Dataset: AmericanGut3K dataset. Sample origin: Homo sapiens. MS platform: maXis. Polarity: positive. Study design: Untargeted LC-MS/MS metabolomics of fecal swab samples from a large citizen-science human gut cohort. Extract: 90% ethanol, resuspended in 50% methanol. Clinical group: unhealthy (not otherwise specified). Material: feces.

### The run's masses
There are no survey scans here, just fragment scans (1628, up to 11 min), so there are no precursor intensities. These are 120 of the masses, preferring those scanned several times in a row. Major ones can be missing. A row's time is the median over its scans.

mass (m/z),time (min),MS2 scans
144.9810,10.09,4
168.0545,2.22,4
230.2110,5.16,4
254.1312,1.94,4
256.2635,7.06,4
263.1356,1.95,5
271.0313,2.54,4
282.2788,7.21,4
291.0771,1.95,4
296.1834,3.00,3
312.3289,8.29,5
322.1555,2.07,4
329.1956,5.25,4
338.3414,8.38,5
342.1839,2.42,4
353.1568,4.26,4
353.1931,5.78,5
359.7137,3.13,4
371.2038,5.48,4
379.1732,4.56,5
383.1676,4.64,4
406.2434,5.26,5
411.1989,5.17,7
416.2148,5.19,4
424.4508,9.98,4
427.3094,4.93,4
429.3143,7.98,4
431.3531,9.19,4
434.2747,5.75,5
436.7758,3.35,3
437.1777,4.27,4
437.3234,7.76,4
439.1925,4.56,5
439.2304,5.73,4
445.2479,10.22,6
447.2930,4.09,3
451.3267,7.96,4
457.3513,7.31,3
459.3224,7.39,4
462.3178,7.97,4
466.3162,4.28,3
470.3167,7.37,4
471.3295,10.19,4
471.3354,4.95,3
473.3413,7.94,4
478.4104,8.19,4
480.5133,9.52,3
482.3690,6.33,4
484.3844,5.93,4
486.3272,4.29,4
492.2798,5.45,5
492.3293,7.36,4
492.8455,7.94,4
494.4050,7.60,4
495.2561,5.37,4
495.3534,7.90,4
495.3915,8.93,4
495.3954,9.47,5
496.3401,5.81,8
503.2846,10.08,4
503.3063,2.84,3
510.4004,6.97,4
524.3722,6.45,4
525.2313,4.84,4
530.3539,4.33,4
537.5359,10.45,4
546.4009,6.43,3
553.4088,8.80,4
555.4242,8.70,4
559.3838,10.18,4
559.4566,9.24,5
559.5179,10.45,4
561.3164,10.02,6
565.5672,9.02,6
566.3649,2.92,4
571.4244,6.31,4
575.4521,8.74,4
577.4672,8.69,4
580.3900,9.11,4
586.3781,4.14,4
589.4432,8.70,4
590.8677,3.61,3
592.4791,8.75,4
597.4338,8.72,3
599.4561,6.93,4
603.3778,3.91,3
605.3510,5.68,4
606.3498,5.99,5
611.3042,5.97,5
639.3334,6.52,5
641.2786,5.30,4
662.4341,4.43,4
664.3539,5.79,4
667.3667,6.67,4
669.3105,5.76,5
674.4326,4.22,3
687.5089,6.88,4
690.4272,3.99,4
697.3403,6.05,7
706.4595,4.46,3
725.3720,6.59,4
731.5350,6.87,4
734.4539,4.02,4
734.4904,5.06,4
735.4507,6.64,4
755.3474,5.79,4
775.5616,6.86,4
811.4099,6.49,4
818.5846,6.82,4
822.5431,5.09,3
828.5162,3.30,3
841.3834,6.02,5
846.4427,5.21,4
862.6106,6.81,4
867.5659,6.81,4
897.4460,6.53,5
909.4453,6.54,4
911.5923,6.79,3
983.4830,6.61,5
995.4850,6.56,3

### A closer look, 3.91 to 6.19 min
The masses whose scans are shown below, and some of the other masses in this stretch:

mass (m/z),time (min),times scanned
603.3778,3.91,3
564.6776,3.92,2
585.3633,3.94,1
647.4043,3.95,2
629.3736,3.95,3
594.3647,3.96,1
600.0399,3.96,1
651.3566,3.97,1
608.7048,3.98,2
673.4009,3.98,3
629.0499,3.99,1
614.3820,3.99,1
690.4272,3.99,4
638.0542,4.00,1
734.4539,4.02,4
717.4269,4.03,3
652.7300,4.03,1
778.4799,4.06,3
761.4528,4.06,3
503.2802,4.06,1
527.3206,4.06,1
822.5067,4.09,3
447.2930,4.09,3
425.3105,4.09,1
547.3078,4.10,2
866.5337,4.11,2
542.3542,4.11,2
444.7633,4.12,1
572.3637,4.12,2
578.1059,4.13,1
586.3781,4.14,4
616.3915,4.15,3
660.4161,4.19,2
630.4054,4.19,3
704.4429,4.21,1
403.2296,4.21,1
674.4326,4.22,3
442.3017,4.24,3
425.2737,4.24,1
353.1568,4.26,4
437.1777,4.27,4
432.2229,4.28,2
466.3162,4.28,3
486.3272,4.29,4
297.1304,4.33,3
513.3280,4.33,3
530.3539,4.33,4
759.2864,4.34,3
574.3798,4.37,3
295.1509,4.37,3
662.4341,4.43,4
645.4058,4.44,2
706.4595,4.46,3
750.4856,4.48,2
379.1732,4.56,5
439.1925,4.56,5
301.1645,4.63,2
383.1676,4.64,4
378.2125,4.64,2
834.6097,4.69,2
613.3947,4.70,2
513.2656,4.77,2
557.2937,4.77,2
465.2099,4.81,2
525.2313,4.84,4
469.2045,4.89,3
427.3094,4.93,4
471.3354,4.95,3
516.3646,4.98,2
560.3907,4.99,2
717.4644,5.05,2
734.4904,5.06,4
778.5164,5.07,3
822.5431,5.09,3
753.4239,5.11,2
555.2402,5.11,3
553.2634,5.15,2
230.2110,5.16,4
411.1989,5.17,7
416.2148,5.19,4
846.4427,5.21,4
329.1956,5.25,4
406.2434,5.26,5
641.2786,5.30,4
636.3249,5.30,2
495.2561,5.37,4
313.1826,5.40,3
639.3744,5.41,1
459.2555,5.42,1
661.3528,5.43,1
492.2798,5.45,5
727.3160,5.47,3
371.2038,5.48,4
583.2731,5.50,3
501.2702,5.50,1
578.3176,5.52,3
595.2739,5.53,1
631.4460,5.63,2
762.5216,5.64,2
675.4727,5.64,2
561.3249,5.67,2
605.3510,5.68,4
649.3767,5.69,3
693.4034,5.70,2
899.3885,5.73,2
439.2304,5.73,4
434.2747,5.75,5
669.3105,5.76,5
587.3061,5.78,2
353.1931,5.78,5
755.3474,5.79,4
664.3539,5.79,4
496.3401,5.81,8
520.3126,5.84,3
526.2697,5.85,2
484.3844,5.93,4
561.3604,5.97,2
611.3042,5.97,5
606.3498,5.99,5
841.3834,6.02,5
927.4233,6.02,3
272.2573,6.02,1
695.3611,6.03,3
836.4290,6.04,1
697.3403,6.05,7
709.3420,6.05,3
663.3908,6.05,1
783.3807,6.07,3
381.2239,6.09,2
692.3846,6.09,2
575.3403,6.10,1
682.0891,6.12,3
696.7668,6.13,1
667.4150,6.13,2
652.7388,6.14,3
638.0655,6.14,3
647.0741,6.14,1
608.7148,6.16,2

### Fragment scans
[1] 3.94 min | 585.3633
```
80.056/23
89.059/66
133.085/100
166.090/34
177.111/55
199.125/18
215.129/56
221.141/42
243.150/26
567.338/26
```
Fragments with one fitting formula: 89.059 C4H9O2+. Possible markers: 89.059 (polyethylene glycol unit).

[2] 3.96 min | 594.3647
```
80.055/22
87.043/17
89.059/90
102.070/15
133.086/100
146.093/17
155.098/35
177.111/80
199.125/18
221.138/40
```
Fragments with one fitting formula: 89.059 C4H9O2+, 87.043 C4H7O2+. Possible markers: 89.059 (polyethylene glycol unit).

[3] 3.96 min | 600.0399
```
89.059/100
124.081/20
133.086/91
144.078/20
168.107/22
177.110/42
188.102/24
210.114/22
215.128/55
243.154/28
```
Fragments with one fitting formula: 89.059 C4H9O2+. Possible markers: 89.059 (polyethylene glycol unit).

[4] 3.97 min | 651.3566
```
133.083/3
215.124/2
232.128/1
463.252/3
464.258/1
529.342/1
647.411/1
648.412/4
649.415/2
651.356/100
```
Best ion formula, uncertain: C29H56NaO14+. This ion alone may not settle the call.

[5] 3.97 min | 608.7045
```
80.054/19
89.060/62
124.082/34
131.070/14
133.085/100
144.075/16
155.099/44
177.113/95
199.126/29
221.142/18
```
Fragments with one fitting formula: 89.060 C4H9O2+. Possible markers: 89.060 (polyethylene glycol unit).

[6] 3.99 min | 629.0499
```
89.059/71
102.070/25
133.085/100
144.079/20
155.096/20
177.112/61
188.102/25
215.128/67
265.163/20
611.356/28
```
Fragments with one fitting formula: 89.059 C4H9O2+. Possible markers: 89.059 (polyethylene glycol unit).

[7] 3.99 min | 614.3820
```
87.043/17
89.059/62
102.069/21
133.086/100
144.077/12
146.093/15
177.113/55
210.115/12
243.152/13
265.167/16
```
Best ion formula, uncertain: C32H57NO8P+. This scan alone may not settle the call.
Assigned peaks: m/z 265.167 C15H23NO3+•

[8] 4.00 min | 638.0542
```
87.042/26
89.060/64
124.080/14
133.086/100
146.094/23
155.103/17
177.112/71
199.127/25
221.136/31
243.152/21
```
Fragments with one fitting formula: 89.060 C4H9O2+. Possible markers: 89.060 (polyethylene glycol unit).

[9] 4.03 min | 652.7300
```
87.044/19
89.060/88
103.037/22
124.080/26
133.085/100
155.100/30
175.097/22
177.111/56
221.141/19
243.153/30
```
Fragments with one fitting formula: 89.060 C4H9O2+, 87.044 C4H7O2+. Possible markers: 89.060 (polyethylene glycol unit).

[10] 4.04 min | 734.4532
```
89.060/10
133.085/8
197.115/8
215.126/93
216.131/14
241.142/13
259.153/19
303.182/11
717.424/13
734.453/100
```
C33H68NO16+; most likely C33H64O16 as [M+NH4]+. No structure assigned.

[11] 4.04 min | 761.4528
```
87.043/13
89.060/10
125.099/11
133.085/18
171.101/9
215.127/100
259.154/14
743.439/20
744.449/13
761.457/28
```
Best ion formula, uncertain: C35H69O17+.
Possible structures for C35H68O17 [M+H]+ (probability): C#CCOCCOCCOCCOCCOCCOCCOCCOCCOCCOCCOCCOCCOCCOCCOCCOCCO 0.37; CC(C)=CC(=O)OCCOCCOCCOCCOCCOCCOCCOCCOCCOCCOCCOCCOCCOCCOCCO 0.04; CC=C(C)C(=O)OCCOCCOCCOCCOCCOCCOCCOCCOCCOCCOCCOCCOCCOCCOCCO 0.04; something else 0.55
Assigned peaks: m/z 761.457 precursor; m/z 743.439 C35H67O16+ loss of H2O; m/z 259.154 C13H23O5+; m/z 215.127 C11H19O4+; m/z 171.101 C9H15O3+; m/z 89.060 C4H9O2+; m/z 87.043 C4H7O2+

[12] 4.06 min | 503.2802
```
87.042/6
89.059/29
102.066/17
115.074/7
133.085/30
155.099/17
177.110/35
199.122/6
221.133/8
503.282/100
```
Best ion formula, uncertain: C23H44NaO10+. This ion alone may not settle the call.

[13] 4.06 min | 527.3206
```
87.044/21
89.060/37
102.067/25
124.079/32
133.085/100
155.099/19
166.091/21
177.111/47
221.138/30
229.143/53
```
Best ion formula, uncertain: C28H47O9+. This scan alone may not settle the call.
Assigned peaks: m/z 229.143 C12H21O4+; m/z 221.138 C10H21O5+; m/z 89.060 C4H9O2+; m/z 87.044 C4H7O2+

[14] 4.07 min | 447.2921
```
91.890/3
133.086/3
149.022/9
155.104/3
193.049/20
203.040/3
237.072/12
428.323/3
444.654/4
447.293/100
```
Best ion formula, uncertain: C21H44NaO8+. This ion alone may not settle the call.

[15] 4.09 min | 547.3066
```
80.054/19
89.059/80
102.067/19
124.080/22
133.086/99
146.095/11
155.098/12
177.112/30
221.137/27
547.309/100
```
Fragments with one fitting formula: 89.059 C4H9O2+. Possible markers: 89.059 (polyethylene glycol unit).

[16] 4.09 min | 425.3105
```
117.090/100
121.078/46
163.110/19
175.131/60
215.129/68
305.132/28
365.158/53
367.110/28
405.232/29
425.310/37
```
[M+H]+ of C21H44O8; best candidate, uncertain: PPG (7), CC(O)COC(C)COC(C)COC(C)COC(C)COC(C)COC(C)CO.

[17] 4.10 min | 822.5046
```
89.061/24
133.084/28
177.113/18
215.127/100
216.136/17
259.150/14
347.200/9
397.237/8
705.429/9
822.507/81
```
C37H76NO18+; most likely C37H72O18 as [M+NH4]+. No structure assigned. This scan alone may not settle the call.
Possible structures for C37H72O18 [M+NH4]+ (probability): O=C(O)CCCCCCCC(=O)OCCOCCOCCOCCOCCOCCOCCOCCOCCOCCOCCOCCOCCOCCO (in silico) 0.16; something else 0.84
Assigned peaks: m/z 822.507 precursor; m/z 397.237 C25H33O4+; m/z 347.200 C24H27O2+; m/z 215.127 C11H19O4+; m/z 89.061 C4H9O2+

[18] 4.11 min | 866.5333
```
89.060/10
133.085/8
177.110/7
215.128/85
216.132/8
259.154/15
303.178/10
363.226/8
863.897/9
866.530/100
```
C39H80NO19+; most likely C39H76O19 as [M+NH4]+. No structure assigned. This scan alone may not settle the call.
Possible structures for C39H76O19 [M+NH4]+ (probability): O=C(O)CCCCCCCC(=O)OCCOCCOCCOCCOCCOCCOCCOCCOCCOCCOCCOCCOCCOCCOCCO (in silico) 0.17; something else 0.83
Assigned peaks: m/z 866.530 precursor; m/z 303.178 C15H27O6+; m/z 259.154 C13H23O5+; m/z 215.128 C11H19O4+; m/z 89.060 C4H9O2+

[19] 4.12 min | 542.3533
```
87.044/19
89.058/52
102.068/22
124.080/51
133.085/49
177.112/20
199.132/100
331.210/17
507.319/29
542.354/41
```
Best ion formula, uncertain: C25H52NO11+. This scan alone may not settle the call.
Assigned peaks: m/z 542.354 precursor; m/z 199.132 C11H19O3+; m/z 87.044 C4H7O2+

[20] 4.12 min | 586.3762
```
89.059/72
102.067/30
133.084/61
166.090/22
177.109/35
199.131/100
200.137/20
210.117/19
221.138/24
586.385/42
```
Best ion formula, uncertain: C27H56NO12+. This scan alone may not settle the call.

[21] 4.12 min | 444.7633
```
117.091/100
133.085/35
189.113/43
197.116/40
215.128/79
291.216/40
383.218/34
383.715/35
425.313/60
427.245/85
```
Fragments with one fitting formula: 117.091 C6H13O2+.

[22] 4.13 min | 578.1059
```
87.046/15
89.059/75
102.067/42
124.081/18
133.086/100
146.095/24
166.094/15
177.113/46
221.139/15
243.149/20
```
Fragments with one fitting formula: 89.059 C4H9O2+. Possible markers: 89.059 (polyethylene glycol unit).

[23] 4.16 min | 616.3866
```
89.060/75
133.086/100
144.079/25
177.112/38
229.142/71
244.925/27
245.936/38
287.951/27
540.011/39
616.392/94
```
Best ion formula, uncertain: C28H58NO13+. This scan alone may not settle the call.

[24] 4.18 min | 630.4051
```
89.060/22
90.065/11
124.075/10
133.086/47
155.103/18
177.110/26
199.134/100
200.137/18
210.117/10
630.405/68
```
C29H60NO13+; most likely C29H56O13 as [M+NH4]+. No structure assigned. This scan alone may not settle the call.
Assigned peaks: m/z 630.405 precursor; m/z 199.134 C11H19O3+; m/z 89.060 C4H9O2+

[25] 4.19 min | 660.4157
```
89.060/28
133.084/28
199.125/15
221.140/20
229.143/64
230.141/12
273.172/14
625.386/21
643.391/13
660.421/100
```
Fragments with one fitting formula: 89.060 C4H9O2+. Possible markers: 89.060 (polyethylene glycol unit).

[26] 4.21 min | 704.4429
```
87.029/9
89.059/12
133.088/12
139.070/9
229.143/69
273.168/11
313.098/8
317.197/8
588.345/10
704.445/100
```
C32H66NO15+; most likely C32H62O15 as [M+NH4]+. No structure assigned. This scan alone may not settle the call.
Possible structures for C32H62O15 [M+NH4]+ (probability): O=C(O)CCCCCCCCC(=O)OCCOCCOCCOCCOCCOCCOCCOCCOCCOCCOCCO (in silico) 0.10; O=C(CCCCCCCCC(=O)OCCOCCOCCOCCOCCOCCO)OCCOCCOCCOCCOCCO (in silico) 0.03; something else 0.87
Assigned peaks: m/z 704.445 precursor; m/z 317.197 C16H29O6+; m/z 273.168 C14H25O5+; m/z 229.143 C12H21O4+; m/z 89.059 C4H9O2+

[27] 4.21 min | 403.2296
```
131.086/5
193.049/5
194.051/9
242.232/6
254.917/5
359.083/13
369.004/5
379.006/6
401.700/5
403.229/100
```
Best ion formula, uncertain: C24H35O3S+. This scan alone may not settle the call.

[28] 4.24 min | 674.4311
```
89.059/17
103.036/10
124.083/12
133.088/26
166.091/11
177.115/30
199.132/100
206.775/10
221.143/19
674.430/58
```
Best ion formula, uncertain: C31H64NO14+. This scan alone may not settle the call.
Assigned peaks: m/z 674.430 precursor; m/z 199.132 C11H19O3+; m/z 89.059 C4H9O2+

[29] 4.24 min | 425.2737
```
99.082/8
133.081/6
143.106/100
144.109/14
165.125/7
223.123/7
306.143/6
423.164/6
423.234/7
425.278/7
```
Best ion formula, uncertain: C20H41O9+.
Possible structures for C20H40O9 [M+H]+ (probability): CCCCCC(=O)OCCOCCOCCOCCOCCOCCOCCO 0.13; CCOC(=O)CCCCCOCCOCCOCCOCCOCCOCCO 0.05; CCCCOCC1(OCCO)COCCOCCOCCOCCOCCOC1 0.03; something else 0.79
Assigned peaks: m/z 425.278 precursor; m/z 143.106 C8H15O2+

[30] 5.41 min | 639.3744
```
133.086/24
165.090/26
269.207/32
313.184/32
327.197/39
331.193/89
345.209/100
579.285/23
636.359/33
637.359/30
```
Unknown.

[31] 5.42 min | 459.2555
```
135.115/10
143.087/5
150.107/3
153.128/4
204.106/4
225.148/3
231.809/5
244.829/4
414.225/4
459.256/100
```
Ion formula C21H40NaO9+; adduct and structure open. This ion alone may not settle the call.

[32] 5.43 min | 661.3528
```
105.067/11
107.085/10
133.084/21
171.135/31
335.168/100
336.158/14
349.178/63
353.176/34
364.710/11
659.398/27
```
Fragments with one fitting formula: 107.085 C8H11+.

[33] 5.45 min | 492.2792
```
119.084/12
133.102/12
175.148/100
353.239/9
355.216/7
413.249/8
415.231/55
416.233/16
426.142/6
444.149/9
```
C23H42NO10+; most likely C23H38O10 as [M+NH4]+. No structure assigned. Class: Carboxylic acids and derivatives.
Possible structures for C23H38O10 [M+NH4]+ (probability): (4,6,7,9-tetraacetyloxy-5-propyldecan-2-yl) acetate, CCCC(C(CC(C)OC(C)=O)OC(C)=O)C(OC(C)=O)C(CC(C)OC(C)=O)OC(C)=O 0.09; CCCC(CC(CC(CC(CC(C)OC(C)=O)OC(C)=O)OC(C)=O)OC(C)=O)OC(C)=O (in silico) 0.05; something else 0.86
Assigned peaks: m/z 415.231 C21H35O8+ loss of C2H7NO2; m/z 175.148 C13H19+

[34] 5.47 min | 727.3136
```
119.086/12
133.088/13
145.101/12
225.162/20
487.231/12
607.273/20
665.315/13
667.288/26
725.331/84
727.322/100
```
Fragments with one fitting formula: 145.101 C11H13+, 119.086 C9H11+.

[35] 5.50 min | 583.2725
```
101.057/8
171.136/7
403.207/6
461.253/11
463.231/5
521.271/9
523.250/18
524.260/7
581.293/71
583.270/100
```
Best ion formula, uncertain: C27H44NaO12+. This scan alone may not settle the call.

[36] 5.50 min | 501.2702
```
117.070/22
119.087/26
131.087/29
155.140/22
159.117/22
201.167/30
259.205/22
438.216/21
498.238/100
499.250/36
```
Best ion formula, uncertain: C25H41O10+. This scan alone may not settle the call. Much of the strong signal is not assigned to this ion.

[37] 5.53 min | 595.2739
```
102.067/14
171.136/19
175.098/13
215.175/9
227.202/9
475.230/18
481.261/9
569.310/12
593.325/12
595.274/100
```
Best ion formula, uncertain: C28H44NaO12+. This scan alone may not settle the call.

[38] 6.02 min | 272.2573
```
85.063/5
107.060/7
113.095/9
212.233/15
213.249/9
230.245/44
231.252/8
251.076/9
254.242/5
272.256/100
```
Best ion formula, uncertain: C16H34NO2+. This scan alone may not settle the call.

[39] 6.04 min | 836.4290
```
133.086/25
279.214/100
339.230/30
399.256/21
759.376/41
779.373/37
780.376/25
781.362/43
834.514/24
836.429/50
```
Best ion formula, uncertain: C39H66NO18+. This ion alone may not settle the call.

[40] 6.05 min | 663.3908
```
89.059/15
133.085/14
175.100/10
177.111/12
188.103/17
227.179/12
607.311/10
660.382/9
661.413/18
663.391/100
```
Best ion formula, uncertain: C33H59O13+. This scan alone may not settle the call.

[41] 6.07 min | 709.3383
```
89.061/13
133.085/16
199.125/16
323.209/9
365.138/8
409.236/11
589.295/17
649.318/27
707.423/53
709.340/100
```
Best ion formula, uncertain: C34H54NaO14+. This scan alone may not settle the call.

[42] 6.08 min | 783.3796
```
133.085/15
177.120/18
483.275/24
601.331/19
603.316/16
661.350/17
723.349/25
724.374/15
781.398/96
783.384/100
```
Neutral losses: C6H12O6 to 603.316.

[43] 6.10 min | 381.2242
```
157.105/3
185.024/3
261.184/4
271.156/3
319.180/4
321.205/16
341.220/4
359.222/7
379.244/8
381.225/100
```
Best ion formula, uncertain: C19H34NaO6+. This scan alone may not settle the call.

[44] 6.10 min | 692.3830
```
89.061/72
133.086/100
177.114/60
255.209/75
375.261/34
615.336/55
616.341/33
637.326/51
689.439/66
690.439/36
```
Best ion formula, uncertain: C33H58NO14+. This scan alone may not settle the call.
Assigned peaks: m/z 637.326 C29H51NO14+•; m/z 616.341 C31H52O12+•; m/z 615.336 C31H51O12+ loss of C2H7NO2; m/z 255.209 C19H27+

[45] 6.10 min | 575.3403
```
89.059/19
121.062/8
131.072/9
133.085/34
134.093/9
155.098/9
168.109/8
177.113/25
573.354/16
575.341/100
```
Best ion formula, uncertain: C29H51O11+. This scan alone may not settle the call.

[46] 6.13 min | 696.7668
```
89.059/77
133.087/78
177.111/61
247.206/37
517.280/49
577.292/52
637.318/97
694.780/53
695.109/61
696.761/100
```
Fragments with one fitting formula: 89.059 C4H9O2+. Possible markers: 89.059 (polyethylene glycol unit).

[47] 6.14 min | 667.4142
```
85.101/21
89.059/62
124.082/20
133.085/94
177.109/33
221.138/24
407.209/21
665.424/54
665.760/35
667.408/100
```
Fragments with one fitting formula: 89.059 C4H9O2+, 85.101 C6H13+. Possible markers: 89.059 (polyethylene glycol unit).

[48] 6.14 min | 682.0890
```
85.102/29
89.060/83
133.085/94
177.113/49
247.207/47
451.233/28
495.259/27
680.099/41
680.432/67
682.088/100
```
Fragments with one fitting formula: 89.060 C4H9O2+, 85.102 C6H13+. Possible markers: 89.060 (polyethylene glycol unit).

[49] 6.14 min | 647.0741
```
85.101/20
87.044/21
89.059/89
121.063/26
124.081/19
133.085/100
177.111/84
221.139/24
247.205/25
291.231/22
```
Fragments with one fitting formula: 89.059 C4H9O2+, 87.044 C4H7O2+, 85.101 C6H13+. Possible markers: 89.059 (polyethylene glycol unit).

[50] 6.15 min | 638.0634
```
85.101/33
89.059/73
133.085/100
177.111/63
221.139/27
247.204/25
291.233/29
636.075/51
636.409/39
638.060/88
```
Fragments with one fitting formula: 89.059 C4H9O2+, 85.101 C6H13+. Possible markers: 89.059 (polyethylene glycol unit).

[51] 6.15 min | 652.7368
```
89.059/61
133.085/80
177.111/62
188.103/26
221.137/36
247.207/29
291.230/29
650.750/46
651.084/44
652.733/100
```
Fragments with one fitting formula: 89.059 C4H9O2+. Possible markers: 89.059 (polyethylene glycol unit).

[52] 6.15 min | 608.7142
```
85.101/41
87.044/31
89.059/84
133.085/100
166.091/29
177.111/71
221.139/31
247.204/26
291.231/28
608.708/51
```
Fragments with one fitting formula: 89.059 C4H9O2+, 87.044 C4H7O2+, 85.101 C6H13+. Possible markers: 89.059 (polyethylene glycol unit).

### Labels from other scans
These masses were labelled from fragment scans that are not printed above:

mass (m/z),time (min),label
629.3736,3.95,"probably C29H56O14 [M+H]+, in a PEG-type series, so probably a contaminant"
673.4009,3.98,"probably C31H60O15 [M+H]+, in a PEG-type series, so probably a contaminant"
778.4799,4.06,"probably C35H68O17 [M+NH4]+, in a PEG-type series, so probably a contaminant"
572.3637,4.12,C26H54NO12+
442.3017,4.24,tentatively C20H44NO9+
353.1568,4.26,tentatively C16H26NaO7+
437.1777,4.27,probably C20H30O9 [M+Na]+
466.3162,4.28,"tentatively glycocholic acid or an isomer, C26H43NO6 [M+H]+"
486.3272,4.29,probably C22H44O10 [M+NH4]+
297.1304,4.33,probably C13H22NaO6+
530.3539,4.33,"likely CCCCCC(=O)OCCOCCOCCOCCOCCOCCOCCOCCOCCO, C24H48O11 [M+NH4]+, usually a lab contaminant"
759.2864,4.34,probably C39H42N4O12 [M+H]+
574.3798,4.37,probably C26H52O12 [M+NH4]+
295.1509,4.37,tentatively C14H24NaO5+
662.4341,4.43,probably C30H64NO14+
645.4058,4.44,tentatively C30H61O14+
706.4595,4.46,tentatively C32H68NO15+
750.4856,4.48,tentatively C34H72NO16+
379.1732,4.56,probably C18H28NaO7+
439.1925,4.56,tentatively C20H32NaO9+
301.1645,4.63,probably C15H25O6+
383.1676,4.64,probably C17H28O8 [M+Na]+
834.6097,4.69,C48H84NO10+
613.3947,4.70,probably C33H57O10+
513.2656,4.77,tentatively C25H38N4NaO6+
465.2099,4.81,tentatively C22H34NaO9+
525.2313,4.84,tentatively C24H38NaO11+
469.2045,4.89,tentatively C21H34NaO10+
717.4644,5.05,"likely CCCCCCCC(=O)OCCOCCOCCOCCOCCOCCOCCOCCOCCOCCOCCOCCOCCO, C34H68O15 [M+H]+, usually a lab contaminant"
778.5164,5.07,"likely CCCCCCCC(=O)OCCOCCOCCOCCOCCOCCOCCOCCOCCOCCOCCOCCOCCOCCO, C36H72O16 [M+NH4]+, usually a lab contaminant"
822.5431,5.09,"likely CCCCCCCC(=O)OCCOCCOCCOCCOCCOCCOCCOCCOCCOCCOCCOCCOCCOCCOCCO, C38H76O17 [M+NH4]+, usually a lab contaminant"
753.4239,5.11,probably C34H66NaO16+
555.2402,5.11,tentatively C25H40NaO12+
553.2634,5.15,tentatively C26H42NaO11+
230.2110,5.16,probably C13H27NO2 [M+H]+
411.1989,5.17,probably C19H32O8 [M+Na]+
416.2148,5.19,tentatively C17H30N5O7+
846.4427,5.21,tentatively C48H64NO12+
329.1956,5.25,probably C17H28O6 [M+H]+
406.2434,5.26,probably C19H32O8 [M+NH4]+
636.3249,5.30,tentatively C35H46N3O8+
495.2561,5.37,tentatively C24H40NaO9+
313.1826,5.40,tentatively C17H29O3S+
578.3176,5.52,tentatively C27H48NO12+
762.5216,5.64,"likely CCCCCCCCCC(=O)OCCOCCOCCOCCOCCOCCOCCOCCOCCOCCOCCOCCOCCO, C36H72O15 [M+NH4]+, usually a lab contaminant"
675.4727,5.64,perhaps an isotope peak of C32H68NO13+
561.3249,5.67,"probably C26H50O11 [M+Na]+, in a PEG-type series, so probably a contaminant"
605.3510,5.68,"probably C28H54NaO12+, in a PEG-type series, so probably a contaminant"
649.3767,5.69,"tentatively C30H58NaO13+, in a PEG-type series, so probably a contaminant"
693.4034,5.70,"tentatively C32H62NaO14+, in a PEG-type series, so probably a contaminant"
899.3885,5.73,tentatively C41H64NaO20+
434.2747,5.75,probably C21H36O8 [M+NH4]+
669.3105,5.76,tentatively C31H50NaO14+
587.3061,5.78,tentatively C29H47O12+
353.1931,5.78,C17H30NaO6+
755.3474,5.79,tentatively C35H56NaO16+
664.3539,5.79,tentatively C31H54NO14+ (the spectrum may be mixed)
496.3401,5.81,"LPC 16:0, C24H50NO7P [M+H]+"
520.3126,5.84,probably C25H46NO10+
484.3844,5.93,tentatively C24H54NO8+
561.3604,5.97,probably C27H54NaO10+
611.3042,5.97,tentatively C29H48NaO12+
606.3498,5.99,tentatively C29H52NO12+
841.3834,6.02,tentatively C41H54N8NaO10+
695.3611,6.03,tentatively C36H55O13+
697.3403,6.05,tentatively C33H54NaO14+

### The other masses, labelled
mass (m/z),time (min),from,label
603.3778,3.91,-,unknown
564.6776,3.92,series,"probably a PEG-type polymer or detergent, one of a series with steps of C2H4O"
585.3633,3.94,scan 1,unknown
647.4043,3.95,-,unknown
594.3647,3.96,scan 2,unknown
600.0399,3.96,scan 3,unknown
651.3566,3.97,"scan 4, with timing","probably [M+Na]+ of the molecule that gives 629.3736 (C29H56O14), in a PEG-type series, so probably a contaminant"
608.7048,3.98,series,"probably a PEG-type polymer or detergent, one of a series with steps of C2H4O"
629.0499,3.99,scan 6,unknown
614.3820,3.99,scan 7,tentatively C32H57NO8P+
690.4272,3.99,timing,"probably [M+NH4]+ of the molecule that gives 673.4009 (C31H60O15), in a PEG-type series, so probably a contaminant"
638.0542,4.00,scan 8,unknown
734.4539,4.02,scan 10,"probably C33H64O16 [M+NH4]+, in a PEG-type series, so probably a contaminant"
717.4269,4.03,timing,"probably [M+H]+ of the molecule that gives 734.4539 (C33H64O16), in a PEG-type series, so probably a contaminant"
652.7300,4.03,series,"probably a PEG-type polymer or detergent, one of a series with steps of C2H4O"
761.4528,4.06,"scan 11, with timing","probably [M+H]+ of the molecule that gives 778.4799 (C35H68O17), in a PEG-type series, so probably a contaminant"
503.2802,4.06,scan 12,tentatively C23H44NaO10+
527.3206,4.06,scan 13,tentatively C28H47O9+
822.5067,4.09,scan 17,"probably C37H72O18 [M+NH4]+, in a PEG-type series, so probably a contaminant"
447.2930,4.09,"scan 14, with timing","probably [M+Na]+ of the molecule that gives 425.3105 (tentatively PPG (7)), usually a lab contaminant"
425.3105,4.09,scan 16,"tentatively PPG (7), C21H44O8 [M+H]+, usually a lab contaminant"
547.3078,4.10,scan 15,unknown
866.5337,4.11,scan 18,"probably C39H76O19 [M+NH4]+, in a PEG-type series, so probably a contaminant"
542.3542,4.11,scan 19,tentatively C25H52NO11+
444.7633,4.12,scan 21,unknown
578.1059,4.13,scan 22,unknown
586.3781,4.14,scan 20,tentatively C27H56NO12+
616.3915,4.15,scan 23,tentatively C28H58NO13+
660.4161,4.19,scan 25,unknown
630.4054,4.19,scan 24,probably C29H56O13 [M+NH4]+
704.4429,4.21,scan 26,probably C32H62O15 [M+NH4]+
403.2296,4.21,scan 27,tentatively C24H35O3S+
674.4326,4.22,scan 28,tentatively C31H64NO14+
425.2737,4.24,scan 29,tentatively C20H41O9+
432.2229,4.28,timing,probably [M+NH4]+ of the molecule that gives 437.1777 (C20H30O9)
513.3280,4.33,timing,"probably [M+H]+ of the molecule that gives 530.3539 (likely CCCCCC(=O)OCCOCCOCCOCCOCCOCCOCCOCCOCCO), usually a lab contaminant"
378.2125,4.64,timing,probably [M+NH4]+ of the molecule that gives 383.1676 (C17H28O8)
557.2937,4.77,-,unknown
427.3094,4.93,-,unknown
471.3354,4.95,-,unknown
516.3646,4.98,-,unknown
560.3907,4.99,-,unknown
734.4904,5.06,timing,"probably [M+NH4]+ of the molecule that gives 717.4644 (C34H68O15), usually a lab contaminant"
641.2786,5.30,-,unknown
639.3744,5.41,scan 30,unknown
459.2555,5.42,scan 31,probably C21H40NaO9+
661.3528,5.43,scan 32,unknown
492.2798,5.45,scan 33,probably C23H38O10 [M+NH4]+
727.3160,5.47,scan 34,unknown
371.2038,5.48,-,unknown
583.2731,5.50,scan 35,tentatively C27H44NaO12+
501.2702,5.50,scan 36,tentatively C25H41O10+ (the spectrum may be mixed)
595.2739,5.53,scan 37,tentatively C28H44NaO12+
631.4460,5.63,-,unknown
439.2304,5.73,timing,probably [M+Na]+ of the molecule that gives 434.2747 (C21H36O8)
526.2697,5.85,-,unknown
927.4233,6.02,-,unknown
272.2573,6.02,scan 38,tentatively C16H34NO2+
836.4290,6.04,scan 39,tentatively C39H66NO18+
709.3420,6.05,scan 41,tentatively C34H54NaO14+
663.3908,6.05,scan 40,tentatively C33H59O13+
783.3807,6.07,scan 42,unknown
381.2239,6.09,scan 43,tentatively C19H34NaO6+
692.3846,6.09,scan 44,tentatively C33H58NO14+
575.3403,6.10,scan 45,tentatively C29H51O11+
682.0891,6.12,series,"probably a PEG-type polymer or detergent, one of a series with steps of C2H4O"
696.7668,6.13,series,"probably a PEG-type polymer or detergent, one of a series with steps of C2H4O"
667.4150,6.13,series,"probably a PEG-type polymer or detergent, one of a series with steps of C2H4O"
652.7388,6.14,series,"probably a PEG-type polymer or detergent, one of a series with steps of C2H4O"
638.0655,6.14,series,"probably a PEG-type polymer or detergent, one of a series with steps of C2H4O"
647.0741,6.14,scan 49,unknown
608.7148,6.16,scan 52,unknown

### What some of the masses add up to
- At 3.95 min, 2 masses probably come from one molecule, C29H56O14, in a PEG-type series, so probably a contaminant: 629.3736 [M+H]+ and 651.3566 [M+Na]+.
- At 3.98 min, 2 masses probably come from one molecule, C31H60O15, in a PEG-type series, so probably a contaminant: 673.4009 [M+H]+ and 690.4272 [M+NH4]+.
- At 4.02 min, 2 masses probably come from one molecule, C33H64O16, in a PEG-type series, so probably a contaminant: 734.4539 [M+NH4]+ and 717.4269 [M+H]+.
- At 4.06 min, 2 masses probably come from one molecule, C35H68O17, in a PEG-type series, so probably a contaminant: 778.4799 [M+NH4]+ and 761.4528 [M+H]+.
- At 4.09 min, 2 masses probably come from one molecule, tentatively PPG (7) (C21H44O8), usually a lab contaminant: 425.3105 [M+H]+ and 447.2930 [M+Na]+.
- At 4.27 min, 2 masses probably come from one molecule, C20H30O9: 437.1777 [M+Na]+ and 432.2229 [M+NH4]+.
- At 4.33 min, 2 masses probably come from one molecule, likely CCCCCC(=O)OCCOCCOCCOCCOCCOCCOCCOCCOCCO (C24H48O11), usually a lab contaminant: 530.3539 [M+NH4]+ and 513.3280 [M+H]+.
- At 4.64 min, 2 masses probably come from one molecule, C17H28O8: 383.1676 [M+Na]+ and 378.2125 [M+NH4]+.
- At 5.05 min, 2 masses probably come from one molecule, likely CCCCCCCC(=O)OCCOCCOCCOCCOCCOCCOCCOCCOCCOCCOCCOCCOCCO (C34H68O15), usually a lab contaminant: 717.4644 [M+H]+ and 734.4904 [M+NH4]+.
- At 5.75 min, 2 masses probably come from one molecule, C21H36O8: 434.2747 [M+NH4]+ and 439.2304 [M+Na]+.